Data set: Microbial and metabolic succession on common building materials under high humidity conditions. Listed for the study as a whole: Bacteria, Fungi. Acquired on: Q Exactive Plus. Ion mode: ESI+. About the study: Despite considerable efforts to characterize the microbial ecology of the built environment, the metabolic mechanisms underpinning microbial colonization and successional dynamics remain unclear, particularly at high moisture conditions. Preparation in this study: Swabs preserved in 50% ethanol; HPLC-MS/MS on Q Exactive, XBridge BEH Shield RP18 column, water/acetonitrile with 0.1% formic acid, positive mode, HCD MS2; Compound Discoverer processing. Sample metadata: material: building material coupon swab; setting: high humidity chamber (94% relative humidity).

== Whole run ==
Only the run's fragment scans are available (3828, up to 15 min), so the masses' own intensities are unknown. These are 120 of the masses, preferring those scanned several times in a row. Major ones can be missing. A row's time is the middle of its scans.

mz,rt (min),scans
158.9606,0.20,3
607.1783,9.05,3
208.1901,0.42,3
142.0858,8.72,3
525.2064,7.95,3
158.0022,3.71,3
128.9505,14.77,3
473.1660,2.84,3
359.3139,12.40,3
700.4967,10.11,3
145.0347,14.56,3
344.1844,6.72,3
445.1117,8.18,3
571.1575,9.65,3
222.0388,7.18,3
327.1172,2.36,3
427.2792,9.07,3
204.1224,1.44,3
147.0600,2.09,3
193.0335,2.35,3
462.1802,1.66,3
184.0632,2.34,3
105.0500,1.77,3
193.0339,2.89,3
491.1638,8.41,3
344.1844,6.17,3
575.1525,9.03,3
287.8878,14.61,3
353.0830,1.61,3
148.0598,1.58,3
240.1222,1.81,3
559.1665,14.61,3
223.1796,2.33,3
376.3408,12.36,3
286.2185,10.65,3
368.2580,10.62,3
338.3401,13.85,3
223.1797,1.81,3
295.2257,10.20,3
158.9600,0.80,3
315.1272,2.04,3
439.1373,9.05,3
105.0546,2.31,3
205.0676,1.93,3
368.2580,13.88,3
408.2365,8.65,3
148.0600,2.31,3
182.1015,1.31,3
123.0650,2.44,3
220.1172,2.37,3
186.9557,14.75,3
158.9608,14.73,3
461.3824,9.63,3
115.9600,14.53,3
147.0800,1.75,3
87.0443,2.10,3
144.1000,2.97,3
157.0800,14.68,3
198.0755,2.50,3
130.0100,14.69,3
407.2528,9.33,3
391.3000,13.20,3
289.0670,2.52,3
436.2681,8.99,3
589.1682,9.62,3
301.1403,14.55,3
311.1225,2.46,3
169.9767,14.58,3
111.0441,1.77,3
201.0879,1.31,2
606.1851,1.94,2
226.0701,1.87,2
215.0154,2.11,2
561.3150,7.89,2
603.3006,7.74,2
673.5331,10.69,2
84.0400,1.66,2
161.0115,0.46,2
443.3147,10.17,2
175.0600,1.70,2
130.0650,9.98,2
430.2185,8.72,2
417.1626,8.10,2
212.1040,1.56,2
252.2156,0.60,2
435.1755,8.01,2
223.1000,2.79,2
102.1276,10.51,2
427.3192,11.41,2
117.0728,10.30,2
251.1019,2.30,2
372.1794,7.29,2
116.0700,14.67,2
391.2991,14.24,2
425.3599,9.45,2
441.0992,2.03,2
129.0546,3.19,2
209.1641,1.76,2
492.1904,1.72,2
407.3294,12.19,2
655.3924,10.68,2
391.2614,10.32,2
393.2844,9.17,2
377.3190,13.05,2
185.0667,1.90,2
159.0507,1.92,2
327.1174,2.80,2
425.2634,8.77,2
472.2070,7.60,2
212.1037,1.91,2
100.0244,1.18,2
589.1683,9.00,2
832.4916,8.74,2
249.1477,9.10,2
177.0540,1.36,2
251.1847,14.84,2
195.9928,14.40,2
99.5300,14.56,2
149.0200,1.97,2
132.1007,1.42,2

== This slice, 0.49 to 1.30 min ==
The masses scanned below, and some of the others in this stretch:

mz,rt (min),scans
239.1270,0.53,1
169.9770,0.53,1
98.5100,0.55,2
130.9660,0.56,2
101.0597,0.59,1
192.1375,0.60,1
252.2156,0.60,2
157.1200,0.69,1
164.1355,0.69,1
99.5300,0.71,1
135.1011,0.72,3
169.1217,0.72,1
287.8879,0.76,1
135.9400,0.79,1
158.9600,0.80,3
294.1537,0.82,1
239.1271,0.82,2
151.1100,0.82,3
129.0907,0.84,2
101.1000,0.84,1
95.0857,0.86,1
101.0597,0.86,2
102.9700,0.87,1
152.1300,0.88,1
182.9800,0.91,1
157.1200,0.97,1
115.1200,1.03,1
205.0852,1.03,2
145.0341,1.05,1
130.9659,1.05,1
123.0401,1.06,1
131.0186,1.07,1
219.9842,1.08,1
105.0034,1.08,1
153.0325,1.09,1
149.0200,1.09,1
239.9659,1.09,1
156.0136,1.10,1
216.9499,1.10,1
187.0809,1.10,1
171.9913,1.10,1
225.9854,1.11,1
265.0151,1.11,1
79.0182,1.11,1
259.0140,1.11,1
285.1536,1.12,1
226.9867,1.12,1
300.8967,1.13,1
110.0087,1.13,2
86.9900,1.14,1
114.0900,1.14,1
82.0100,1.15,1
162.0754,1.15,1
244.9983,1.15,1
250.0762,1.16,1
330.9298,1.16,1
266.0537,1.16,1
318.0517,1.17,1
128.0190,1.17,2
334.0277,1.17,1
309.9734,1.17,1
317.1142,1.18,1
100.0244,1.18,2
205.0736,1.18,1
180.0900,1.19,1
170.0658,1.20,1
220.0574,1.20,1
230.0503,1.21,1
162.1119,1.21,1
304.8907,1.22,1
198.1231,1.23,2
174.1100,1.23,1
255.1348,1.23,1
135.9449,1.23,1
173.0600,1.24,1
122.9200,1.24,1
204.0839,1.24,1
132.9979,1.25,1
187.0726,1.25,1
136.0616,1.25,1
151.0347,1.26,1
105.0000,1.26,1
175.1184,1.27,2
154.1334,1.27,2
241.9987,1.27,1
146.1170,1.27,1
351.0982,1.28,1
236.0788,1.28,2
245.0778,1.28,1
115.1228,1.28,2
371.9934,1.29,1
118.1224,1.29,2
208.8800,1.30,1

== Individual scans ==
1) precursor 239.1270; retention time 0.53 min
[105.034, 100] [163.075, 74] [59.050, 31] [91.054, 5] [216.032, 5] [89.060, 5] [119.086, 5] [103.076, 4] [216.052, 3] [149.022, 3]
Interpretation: Likely formula C13H18O4 ([M+H]+, ion C13H19O4+). Estimated probability 0.99.
Chance of each structure for C13H18O4 [M+H]+:
- 2-[2-(2-methoxyethoxy)ethoxy]-1-phenylethanone, COCCOCCOCC(=O)c1ccccc1, p=14%
- 1-(2-hydroxypropoxy)propan-2-yl benzoate, CC(O)COCC(C)OC(=O)c1ccccc1, p=9%
- something else, p=77%
Annotated peaks:
- 59.050 C3H7O+ (loss of C10H12O3)
- 89.060 C4H9O2+ (loss of C9H10O2)
- 91.054 C7H7+ (loss of C6H12O4)
- 103.076 C5H11O2+ (loss of C8H8O2)
- 105.034 C7H5O+ (loss of C6H14O3)
- 119.086 C9H11+ (loss of C4H8O4)
- 163.075 C10H11O2+ (loss of C3H8O2)

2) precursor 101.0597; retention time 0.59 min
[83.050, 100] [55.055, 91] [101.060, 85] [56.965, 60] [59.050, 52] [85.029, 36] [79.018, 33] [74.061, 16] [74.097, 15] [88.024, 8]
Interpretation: Likely formula C5H8O2 ([M+H]+, ion C5H9O2+). Estimated probability 0.98.
Chance of each structure for C5H8O2 [M+H]+:
- Acetylacetone, CC(=O)CC(C)=O, p=35%
- 4-Oxopentanal, CC(=O)CCC=O, p=10%
- Glutaraldehyde, O=CCCCC=O, p=9%
- something else, p=46%
Annotated peaks:
- 55.055 C4H7+ (loss of CH2O2)
- 59.050 C3H7O+ (loss of C2H2O)
- 83.050 C5H7O+ (loss of H2O)
- 85.029 C4H5O2+ (loss of CH4)
- 101.060 C5H9O2+ precursor

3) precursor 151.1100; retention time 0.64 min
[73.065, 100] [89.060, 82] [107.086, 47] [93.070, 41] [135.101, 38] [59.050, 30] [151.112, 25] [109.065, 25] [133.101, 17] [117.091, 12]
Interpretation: Composition C10H15O+; not identified further. Estimated probability 0.92.
Annotated peaks:
- 59.050 C3H7O+ (loss of C7H8)
- 73.065 C4H9O+ (loss of C6H6)
- 93.070 C7H9+ (loss of C3H6O)
- 107.086 C8H11+ (loss of C2H4O)
- 109.065 C7H9O+ (loss of C3H6)
- 133.101 C10H13+ (loss of H2O)
- 151.112 C10H15O+ precursor

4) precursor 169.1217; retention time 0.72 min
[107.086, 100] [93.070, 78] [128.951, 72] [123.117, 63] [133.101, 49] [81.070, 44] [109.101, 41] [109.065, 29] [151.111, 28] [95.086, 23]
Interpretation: Likely formula C10H16O2 ([M+H]+, ion C10H17O2+). Estimated probability 0.96.
Annotated peaks:
- 81.070 C6H9+ (loss of C4H8O2)
- 93.070 C7H9+ (loss of C3H8O2)
- 95.086 C7H11+ (loss of C3H6O2)
- 107.086 C8H11+ (loss of C2H6O2)
- 109.065 C7H9O+ (loss of C3H8O)
- 109.101 C8H13+ (loss of C2H4O2)
- 123.117 C9H15+ (loss of CH2O2)
- 133.101 C10H13+ (loss of 2 H2O)
- 151.111 C10H15O+ (loss of H2O)

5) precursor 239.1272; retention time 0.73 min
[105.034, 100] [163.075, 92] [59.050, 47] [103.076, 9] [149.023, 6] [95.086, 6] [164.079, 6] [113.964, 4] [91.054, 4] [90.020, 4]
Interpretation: Likely formula C13H18O4 ([M+H]+, ion C13H19O4+). Estimated probability 0.99.
Chance of each structure for C13H18O4 [M+H]+:
- 2-[2-(2-methoxyethoxy)ethoxy]-1-phenylethanone, COCCOCCOCC(=O)c1ccccc1, p=14%
- 1-(2-hydroxypropoxy)propan-2-yl benzoate, CC(O)COCC(C)OC(=O)c1ccccc1, p=9%
- something else, p=77%
Annotated peaks:
- 59.050 C3H7O+ (loss of C10H12O3)
- 95.086 C7H11+ (loss of C6H8O4)
- 103.076 C5H11O2+ (loss of C8H8O2)
- 105.034 C7H5O+ (loss of C6H14O3)
- 163.075 C10H11O2+ (loss of C3H8O2)

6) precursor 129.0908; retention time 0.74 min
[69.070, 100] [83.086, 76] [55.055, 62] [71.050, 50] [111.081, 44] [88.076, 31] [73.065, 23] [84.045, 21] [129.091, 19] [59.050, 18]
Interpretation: Likely formula C7H12O2 ([M+H]+, ion C7H13O2+). Estimated probability 0.92.
Annotated peaks:
- 55.055 C4H7+ (loss of C3H6O2)
- 59.050 C3H7O+ (loss of C4H6O)
- 69.070 C5H9+ (loss of C2H4O2)
- 71.050 C4H7O+ (loss of C3H6O)
- 73.065 C4H9O+ (loss of C3H4O)
- 83.086 C6H11+ (loss of CH2O2)
- 111.081 C7H11O+ (loss of H2O)
- 129.091 C7H13O2+ precursor

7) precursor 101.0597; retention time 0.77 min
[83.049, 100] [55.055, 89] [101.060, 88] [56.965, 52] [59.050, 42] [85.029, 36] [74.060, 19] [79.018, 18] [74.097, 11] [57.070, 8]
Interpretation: Likely formula C5H8O2 ([M+H]+, ion C5H9O2+). Estimated probability 0.99.
Chance of each structure for C5H8O2 [M+H]+:
- Acetylacetone, CC(=O)CC(C)=O, p=35%
- 4-Oxopentanal, CC(=O)CCC=O, p=10%
- Glutaraldehyde, O=CCCCC=O, p=9%
- something else, p=46%
Annotated peaks:
- 55.055 C4H7+ (loss of CH2O2)
- 57.070 C4H9+ (loss of CO2)
- 59.050 C3H7O+ (loss of C2H2O)
- 83.049 C5H7O+ (loss of H2O)
- 85.029 C4H5O2+ (loss of CH4)
- 101.060 C5H9O2+ precursor

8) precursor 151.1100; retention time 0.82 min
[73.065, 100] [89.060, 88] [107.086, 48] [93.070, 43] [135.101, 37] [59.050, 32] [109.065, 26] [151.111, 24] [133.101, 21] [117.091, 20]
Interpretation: Composition C10H15O+; not identified further. Estimated probability 0.92.
Annotated peaks:
- 59.050 C3H7O+ (loss of C7H8)
- 73.065 C4H9O+ (loss of C6H6)
- 93.070 C7H9+ (loss of C3H6O)
- 107.086 C8H11+ (loss of C2H4O)
- 109.065 C7H9O+ (loss of C3H6)
- 133.101 C10H13+ (loss of H2O)
- 151.111 C10H15O+ precursor

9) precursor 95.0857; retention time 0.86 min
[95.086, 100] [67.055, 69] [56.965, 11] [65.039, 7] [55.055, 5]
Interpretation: Composition C7H11+; not identified further. Estimated probability 0.90.
Annotated peaks:
- 55.055 C4H7+ (loss of C3H4)
- 65.039 C5H5+ (loss of C2H6)
- 67.055 C5H7+ (loss of C2H4)
- 95.086 C7H11+ precursor

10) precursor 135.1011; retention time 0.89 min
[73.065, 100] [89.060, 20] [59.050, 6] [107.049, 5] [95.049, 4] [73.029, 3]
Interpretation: Composition C6H15O3+; not identified further. Estimated probability 1.00.
Annotated peaks:
- 59.050 C3H7O+ (loss of C3H8O2)
- 73.065 C4H9O+ (loss of C2H6O2)
- 89.060 C4H9O2+ (loss of C2H6O)

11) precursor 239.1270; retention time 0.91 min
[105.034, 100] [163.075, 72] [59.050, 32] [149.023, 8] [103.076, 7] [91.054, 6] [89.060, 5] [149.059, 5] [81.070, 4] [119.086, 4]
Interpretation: Likely formula C13H18O4 ([M+H]+, ion C13H19O4+). Estimated probability 0.99.
Chance of each structure for C13H18O4 [M+H]+:
- 2-[2-(2-methoxyethoxy)ethoxy]-1-phenylethanone, COCCOCCOCC(=O)c1ccccc1, p=14%
- 1-(2-hydroxypropoxy)propan-2-yl benzoate, CC(O)COCC(C)OC(=O)c1ccccc1, p=9%
- something else, p=77%
Annotated peaks:
- 59.050 C3H7O+ (loss of C10H12O3)
- 81.070 C6H9+ (loss of C7H10O4)
- 89.060 C4H9O2+ (loss of C9H10O2)
- 91.054 C7H7+ (loss of C6H12O4)
- 103.076 C5H11O2+ (loss of C8H8O2)
- 105.034 C7H5O+ (loss of C6H14O3)
- 149.059 C9H9O2+ (loss of C4H10O2)
- 163.075 C10H11O2+ (loss of C3H8O2)

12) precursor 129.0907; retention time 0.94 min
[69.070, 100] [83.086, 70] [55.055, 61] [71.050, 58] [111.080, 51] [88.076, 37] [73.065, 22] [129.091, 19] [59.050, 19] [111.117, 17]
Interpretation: Likely formula C7H12O2 ([M+H]+, ion C7H13O2+). Estimated probability 0.92.
Annotated peaks:
- 55.055 C4H7+ (loss of C3H6O2)
- 59.050 C3H7O+ (loss of C4H6O)
- 69.070 C5H9+ (loss of C2H4O2)
- 71.050 C4H7O+ (loss of C3H6O)
- 73.065 C4H9O+ (loss of C3H4O)
- 83.086 C6H11+ (loss of CH2O2)
- 111.080 C7H11O+ (loss of H2O)
- 129.091 C7H13O2+ precursor

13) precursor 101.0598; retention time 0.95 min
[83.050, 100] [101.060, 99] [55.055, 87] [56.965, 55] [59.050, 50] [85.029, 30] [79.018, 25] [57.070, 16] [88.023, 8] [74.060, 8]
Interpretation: Likely formula C5H8O2 ([M+H]+, ion C5H9O2+). Estimated probability 0.98.
Chance of each structure for C5H8O2 [M+H]+:
- Acetylacetone, CC(=O)CC(C)=O, p=35%
- 4-Oxopentanal, CC(=O)CCC=O, p=10%
- Glutaraldehyde, O=CCCCC=O, p=9%
- something else, p=46%
Annotated peaks:
- 55.055 C4H7+ (loss of CH2O2)
- 57.070 C4H9+ (loss of CO2)
- 59.050 C3H7O+ (loss of C2H2O)
- 83.050 C5H7O+ (loss of H2O)
- 85.029 C4H5O2+ (loss of CH4)
- 101.060 C5H9O2+ precursor

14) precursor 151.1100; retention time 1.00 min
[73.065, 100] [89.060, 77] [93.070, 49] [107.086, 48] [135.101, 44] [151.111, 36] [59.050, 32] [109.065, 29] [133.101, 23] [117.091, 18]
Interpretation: Composition C10H15O+; not identified further. Estimated probability 0.92.
Annotated peaks:
- 59.050 C3H7O+ (loss of C7H8)
- 73.065 C4H9O+ (loss of C6H6)
- 93.070 C7H9+ (loss of C3H6O)
- 107.086 C8H11+ (loss of C2H4O)
- 109.065 C7H9O+ (loss of C3H6)
- 133.101 C10H13+ (loss of H2O)
- 151.111 C10H15O+ precursor

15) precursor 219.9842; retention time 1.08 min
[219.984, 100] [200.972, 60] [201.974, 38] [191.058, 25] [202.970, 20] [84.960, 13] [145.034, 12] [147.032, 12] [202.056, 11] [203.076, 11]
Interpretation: Likely iron adduct ion: FeC6H12O3S+. Estimated probability 0.62.

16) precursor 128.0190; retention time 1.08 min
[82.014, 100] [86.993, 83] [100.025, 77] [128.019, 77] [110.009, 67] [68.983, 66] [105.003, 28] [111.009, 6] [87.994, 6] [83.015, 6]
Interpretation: Likely magnesium adduct ion: MgC3H6NO3+. Estimated probability 0.56.

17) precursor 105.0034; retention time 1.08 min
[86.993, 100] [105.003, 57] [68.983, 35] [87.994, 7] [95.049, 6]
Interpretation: Mass differences fit H2O to 86.993, 2 H2O to 68.983. No confident formula. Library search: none.

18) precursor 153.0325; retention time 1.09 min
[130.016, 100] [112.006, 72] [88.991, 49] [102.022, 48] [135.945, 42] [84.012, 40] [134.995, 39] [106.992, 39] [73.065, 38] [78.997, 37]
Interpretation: Mass differences fit C2H6O to 106.992. By mass alone: 73.065 C4H9O+. No confident formula. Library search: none.

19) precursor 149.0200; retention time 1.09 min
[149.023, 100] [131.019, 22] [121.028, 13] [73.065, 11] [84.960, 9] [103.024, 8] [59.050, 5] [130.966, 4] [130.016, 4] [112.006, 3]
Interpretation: No confident formula. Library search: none.

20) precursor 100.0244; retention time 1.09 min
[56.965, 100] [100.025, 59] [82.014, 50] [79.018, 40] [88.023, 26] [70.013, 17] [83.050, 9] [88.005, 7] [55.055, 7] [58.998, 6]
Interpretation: Mass differences fit H2O to 82.014, CH2O to 70.013. No confident formula. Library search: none.

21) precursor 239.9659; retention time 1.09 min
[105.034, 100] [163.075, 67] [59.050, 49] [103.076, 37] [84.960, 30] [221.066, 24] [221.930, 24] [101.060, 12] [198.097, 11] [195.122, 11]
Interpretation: Reads as inorganic or metal-containing ion. A better scan would help confirm this. Estimated probability 0.78.

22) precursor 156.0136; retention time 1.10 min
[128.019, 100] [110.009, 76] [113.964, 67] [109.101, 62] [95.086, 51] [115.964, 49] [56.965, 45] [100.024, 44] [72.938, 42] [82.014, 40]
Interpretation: Reads as inorganic or metal-containing ion. A better scan would help confirm this. Estimated probability 0.78.

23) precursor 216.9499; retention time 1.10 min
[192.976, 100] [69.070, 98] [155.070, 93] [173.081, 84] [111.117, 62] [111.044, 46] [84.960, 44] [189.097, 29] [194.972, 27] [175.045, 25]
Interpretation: No confident formula. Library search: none.

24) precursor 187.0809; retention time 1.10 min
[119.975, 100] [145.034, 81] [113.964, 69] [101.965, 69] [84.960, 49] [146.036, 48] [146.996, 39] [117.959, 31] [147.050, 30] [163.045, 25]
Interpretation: Mass differences fit C3H6 to 145.034. No confident formula. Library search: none.

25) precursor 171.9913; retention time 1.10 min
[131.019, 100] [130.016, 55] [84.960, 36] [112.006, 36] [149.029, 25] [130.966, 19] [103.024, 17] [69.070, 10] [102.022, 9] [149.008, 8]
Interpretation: Reads as inorganic or metal-containing ion. A better scan would help confirm this. Estimated probability 0.78.

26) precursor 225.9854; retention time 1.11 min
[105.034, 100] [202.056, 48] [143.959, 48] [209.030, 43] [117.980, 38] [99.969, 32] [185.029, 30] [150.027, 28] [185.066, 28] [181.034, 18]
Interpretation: Likely iron adduct ion: FeC7H10N2OS+. A better scan would help confirm this. Estimated probability 0.76.

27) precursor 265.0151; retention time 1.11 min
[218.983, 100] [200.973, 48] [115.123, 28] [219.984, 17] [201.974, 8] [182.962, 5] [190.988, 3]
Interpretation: Reads as inorganic or metal-containing ion. Estimated probability 0.80.

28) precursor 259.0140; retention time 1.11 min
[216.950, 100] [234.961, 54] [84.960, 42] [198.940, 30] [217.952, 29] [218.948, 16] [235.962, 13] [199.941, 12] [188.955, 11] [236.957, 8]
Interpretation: Reads as inorganic or metal-containing ion. Estimated probability 0.80.

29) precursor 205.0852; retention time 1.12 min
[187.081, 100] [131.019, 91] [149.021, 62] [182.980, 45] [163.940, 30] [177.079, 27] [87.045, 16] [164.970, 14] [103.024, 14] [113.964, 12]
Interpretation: By mass alone: 87.045 C4H7O2+. No confident formula. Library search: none.

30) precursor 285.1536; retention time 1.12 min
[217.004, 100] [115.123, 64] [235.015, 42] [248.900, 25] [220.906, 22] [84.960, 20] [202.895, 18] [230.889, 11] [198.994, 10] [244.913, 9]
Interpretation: Reads as inorganic or metal-containing ion. A better scan would help confirm this. Estimated probability 0.78.

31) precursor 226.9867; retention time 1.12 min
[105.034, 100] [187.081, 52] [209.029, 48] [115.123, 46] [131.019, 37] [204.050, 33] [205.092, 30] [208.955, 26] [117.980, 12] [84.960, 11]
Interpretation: No confident formula. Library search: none.

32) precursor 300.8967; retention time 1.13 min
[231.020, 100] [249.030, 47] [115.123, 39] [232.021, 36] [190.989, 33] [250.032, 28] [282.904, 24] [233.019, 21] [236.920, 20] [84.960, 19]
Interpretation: No confident formula. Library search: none.

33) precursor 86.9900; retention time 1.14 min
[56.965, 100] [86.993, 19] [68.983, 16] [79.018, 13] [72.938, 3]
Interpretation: Reads as inorganic or metal-containing ion. Estimated probability 0.80.

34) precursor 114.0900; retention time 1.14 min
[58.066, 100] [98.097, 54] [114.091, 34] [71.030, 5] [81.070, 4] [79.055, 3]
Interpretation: Likely formula C6H11NO ([M+H]+, ion C6H12NO+). Estimated probability 0.88.
Annotated peaks:
- 58.066 C3H8N+ (loss of C3H4O)
- 114.091 C6H12NO+ precursor

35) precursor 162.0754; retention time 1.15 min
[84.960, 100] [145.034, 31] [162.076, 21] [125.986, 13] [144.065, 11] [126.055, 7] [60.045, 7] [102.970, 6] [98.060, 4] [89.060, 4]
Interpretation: Best ion formula, uncertain: C6H12NO4+. Possibly formed in the source. Some main peaks are unassigned, so the spectrum may be mixed.

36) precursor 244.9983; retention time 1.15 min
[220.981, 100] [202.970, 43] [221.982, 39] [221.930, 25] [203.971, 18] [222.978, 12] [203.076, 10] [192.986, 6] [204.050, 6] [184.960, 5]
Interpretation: Reads as inorganic or metal-containing ion. Estimated probability 0.80.

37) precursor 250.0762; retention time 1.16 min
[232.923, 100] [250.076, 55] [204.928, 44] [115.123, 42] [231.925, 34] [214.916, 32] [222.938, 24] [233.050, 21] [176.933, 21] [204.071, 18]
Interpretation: Mass differences fit NH3 to 233.050, CH2O2 to 204.071. No confident formula. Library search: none.

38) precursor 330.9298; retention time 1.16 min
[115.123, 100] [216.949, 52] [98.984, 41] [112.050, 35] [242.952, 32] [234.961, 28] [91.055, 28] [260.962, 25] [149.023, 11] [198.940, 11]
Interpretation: Reads as inorganic or metal-containing ion. Estimated probability 0.80.

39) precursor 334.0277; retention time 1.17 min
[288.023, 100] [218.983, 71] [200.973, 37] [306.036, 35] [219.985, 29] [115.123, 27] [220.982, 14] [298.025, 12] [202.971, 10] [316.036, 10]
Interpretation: Mass differences fit CH2O2 to 288.023. By mass alone: 115.123 C6H15N2+. No confident formula. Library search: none.

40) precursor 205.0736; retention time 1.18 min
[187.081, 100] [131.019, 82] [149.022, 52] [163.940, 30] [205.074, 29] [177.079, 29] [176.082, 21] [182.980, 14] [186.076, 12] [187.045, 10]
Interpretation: Mass differences fit CO to 177.079. No confident formula. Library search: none.

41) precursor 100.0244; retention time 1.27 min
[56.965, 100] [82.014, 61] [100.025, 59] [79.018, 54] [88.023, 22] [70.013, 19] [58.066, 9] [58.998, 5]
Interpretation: Mass differences fit H2O to 82.014, CH2O to 70.013. No confident formula. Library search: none.

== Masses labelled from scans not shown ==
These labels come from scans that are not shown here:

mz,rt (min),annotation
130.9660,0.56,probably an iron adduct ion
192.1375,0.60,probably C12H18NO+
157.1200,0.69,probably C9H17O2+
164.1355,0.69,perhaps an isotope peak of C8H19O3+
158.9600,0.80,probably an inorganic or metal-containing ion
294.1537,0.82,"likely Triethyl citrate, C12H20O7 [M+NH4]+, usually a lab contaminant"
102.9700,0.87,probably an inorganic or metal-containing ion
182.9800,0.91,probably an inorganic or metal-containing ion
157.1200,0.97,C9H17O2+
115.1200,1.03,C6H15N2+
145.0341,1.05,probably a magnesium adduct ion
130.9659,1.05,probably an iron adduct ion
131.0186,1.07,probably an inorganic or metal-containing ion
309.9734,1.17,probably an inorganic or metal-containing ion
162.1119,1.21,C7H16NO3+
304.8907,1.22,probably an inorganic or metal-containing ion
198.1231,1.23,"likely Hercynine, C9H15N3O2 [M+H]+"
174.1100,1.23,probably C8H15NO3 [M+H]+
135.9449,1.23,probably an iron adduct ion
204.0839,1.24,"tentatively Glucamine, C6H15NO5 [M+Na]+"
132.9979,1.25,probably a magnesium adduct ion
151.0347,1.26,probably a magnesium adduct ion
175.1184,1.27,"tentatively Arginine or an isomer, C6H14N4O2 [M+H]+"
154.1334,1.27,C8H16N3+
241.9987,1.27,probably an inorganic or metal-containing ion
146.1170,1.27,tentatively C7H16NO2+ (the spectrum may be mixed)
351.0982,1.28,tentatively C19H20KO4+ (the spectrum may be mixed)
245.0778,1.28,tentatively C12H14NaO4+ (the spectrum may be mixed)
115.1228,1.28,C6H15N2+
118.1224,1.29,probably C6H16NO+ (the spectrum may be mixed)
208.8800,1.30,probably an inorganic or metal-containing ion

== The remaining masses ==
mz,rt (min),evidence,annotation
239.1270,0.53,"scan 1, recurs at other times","probably C13H18O4 [M+H]+ (perhaps background, or a peak's tail)"
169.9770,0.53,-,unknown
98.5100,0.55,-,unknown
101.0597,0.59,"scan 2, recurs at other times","probably C5H8O2 [M+H]+ (perhaps background, or a peak's tail)"
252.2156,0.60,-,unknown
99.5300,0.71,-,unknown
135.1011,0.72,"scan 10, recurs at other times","C6H15O3+ (perhaps background, or a peak's tail)"
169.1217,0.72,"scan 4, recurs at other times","probably C10H16O2 [M+H]+ (perhaps background, or a peak's tail)"
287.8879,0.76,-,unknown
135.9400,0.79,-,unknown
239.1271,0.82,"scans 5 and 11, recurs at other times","probably C13H18O4 [M+H]+ (perhaps background, or a peak's tail)"
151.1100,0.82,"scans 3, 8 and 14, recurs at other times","C10H15O+ (perhaps background, or a peak's tail)"
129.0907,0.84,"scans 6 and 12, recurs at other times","probably C7H12O2 [M+H]+ (perhaps background, or a peak's tail)"
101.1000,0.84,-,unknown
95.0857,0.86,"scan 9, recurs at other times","C7H11+ (perhaps background, or a peak's tail)"
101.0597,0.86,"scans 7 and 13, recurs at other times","probably C5H8O2 [M+H]+ (perhaps background, or a peak's tail)"
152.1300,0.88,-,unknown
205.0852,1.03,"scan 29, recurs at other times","unknown (perhaps background, or a peak's tail)"
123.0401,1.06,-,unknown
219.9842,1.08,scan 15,probably an iron adduct ion
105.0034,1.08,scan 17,unknown
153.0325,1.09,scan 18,unknown
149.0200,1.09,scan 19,unknown
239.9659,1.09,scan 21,probably an inorganic or metal-containing ion
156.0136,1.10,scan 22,probably an inorganic or metal-containing ion
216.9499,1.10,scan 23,unknown
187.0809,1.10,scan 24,unknown
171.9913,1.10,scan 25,probably an inorganic or metal-containing ion
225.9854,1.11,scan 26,probably an iron adduct ion
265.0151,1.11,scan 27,probably an inorganic or metal-containing ion
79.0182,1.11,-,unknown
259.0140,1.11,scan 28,probably an inorganic or metal-containing ion
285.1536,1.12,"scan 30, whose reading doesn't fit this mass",unknown
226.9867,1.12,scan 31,unknown
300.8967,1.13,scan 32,unknown
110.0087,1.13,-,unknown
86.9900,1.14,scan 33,probably an inorganic or metal-containing ion
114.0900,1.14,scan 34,probably C6H11NO [M+H]+
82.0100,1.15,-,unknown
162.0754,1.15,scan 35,tentatively C6H12NO4+ (the spectrum may be mixed)
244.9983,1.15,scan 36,probably an inorganic or metal-containing ion
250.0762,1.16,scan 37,unknown
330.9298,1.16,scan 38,probably an inorganic or metal-containing ion
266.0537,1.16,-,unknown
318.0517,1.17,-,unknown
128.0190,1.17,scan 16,probably a magnesium adduct ion
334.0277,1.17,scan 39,unknown
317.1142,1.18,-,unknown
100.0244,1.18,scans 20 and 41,unknown
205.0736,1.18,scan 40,unknown
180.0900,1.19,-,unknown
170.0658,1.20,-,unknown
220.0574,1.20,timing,probably [M+K]+ of the molecule that gives 204.0839 (tentatively Glucamine)
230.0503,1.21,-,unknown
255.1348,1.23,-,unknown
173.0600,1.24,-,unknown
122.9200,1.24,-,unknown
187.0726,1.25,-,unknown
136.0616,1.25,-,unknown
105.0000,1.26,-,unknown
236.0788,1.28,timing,probably [M+K]+ of the molecule that gives 198.1231 (likely Hercynine)
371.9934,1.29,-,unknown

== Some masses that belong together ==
- At 1.23 min, 2 masses probably come from one molecule, likely Hercynine (C9H15N3O2): 198.1231 [M+H]+ and 236.0788 [M+K]+.
- At 1.24 min, 2 masses probably come from one molecule, tentatively Glucamine (C6H15NO5): 204.0839 [M+Na]+ and 220.0574 [M+K]+.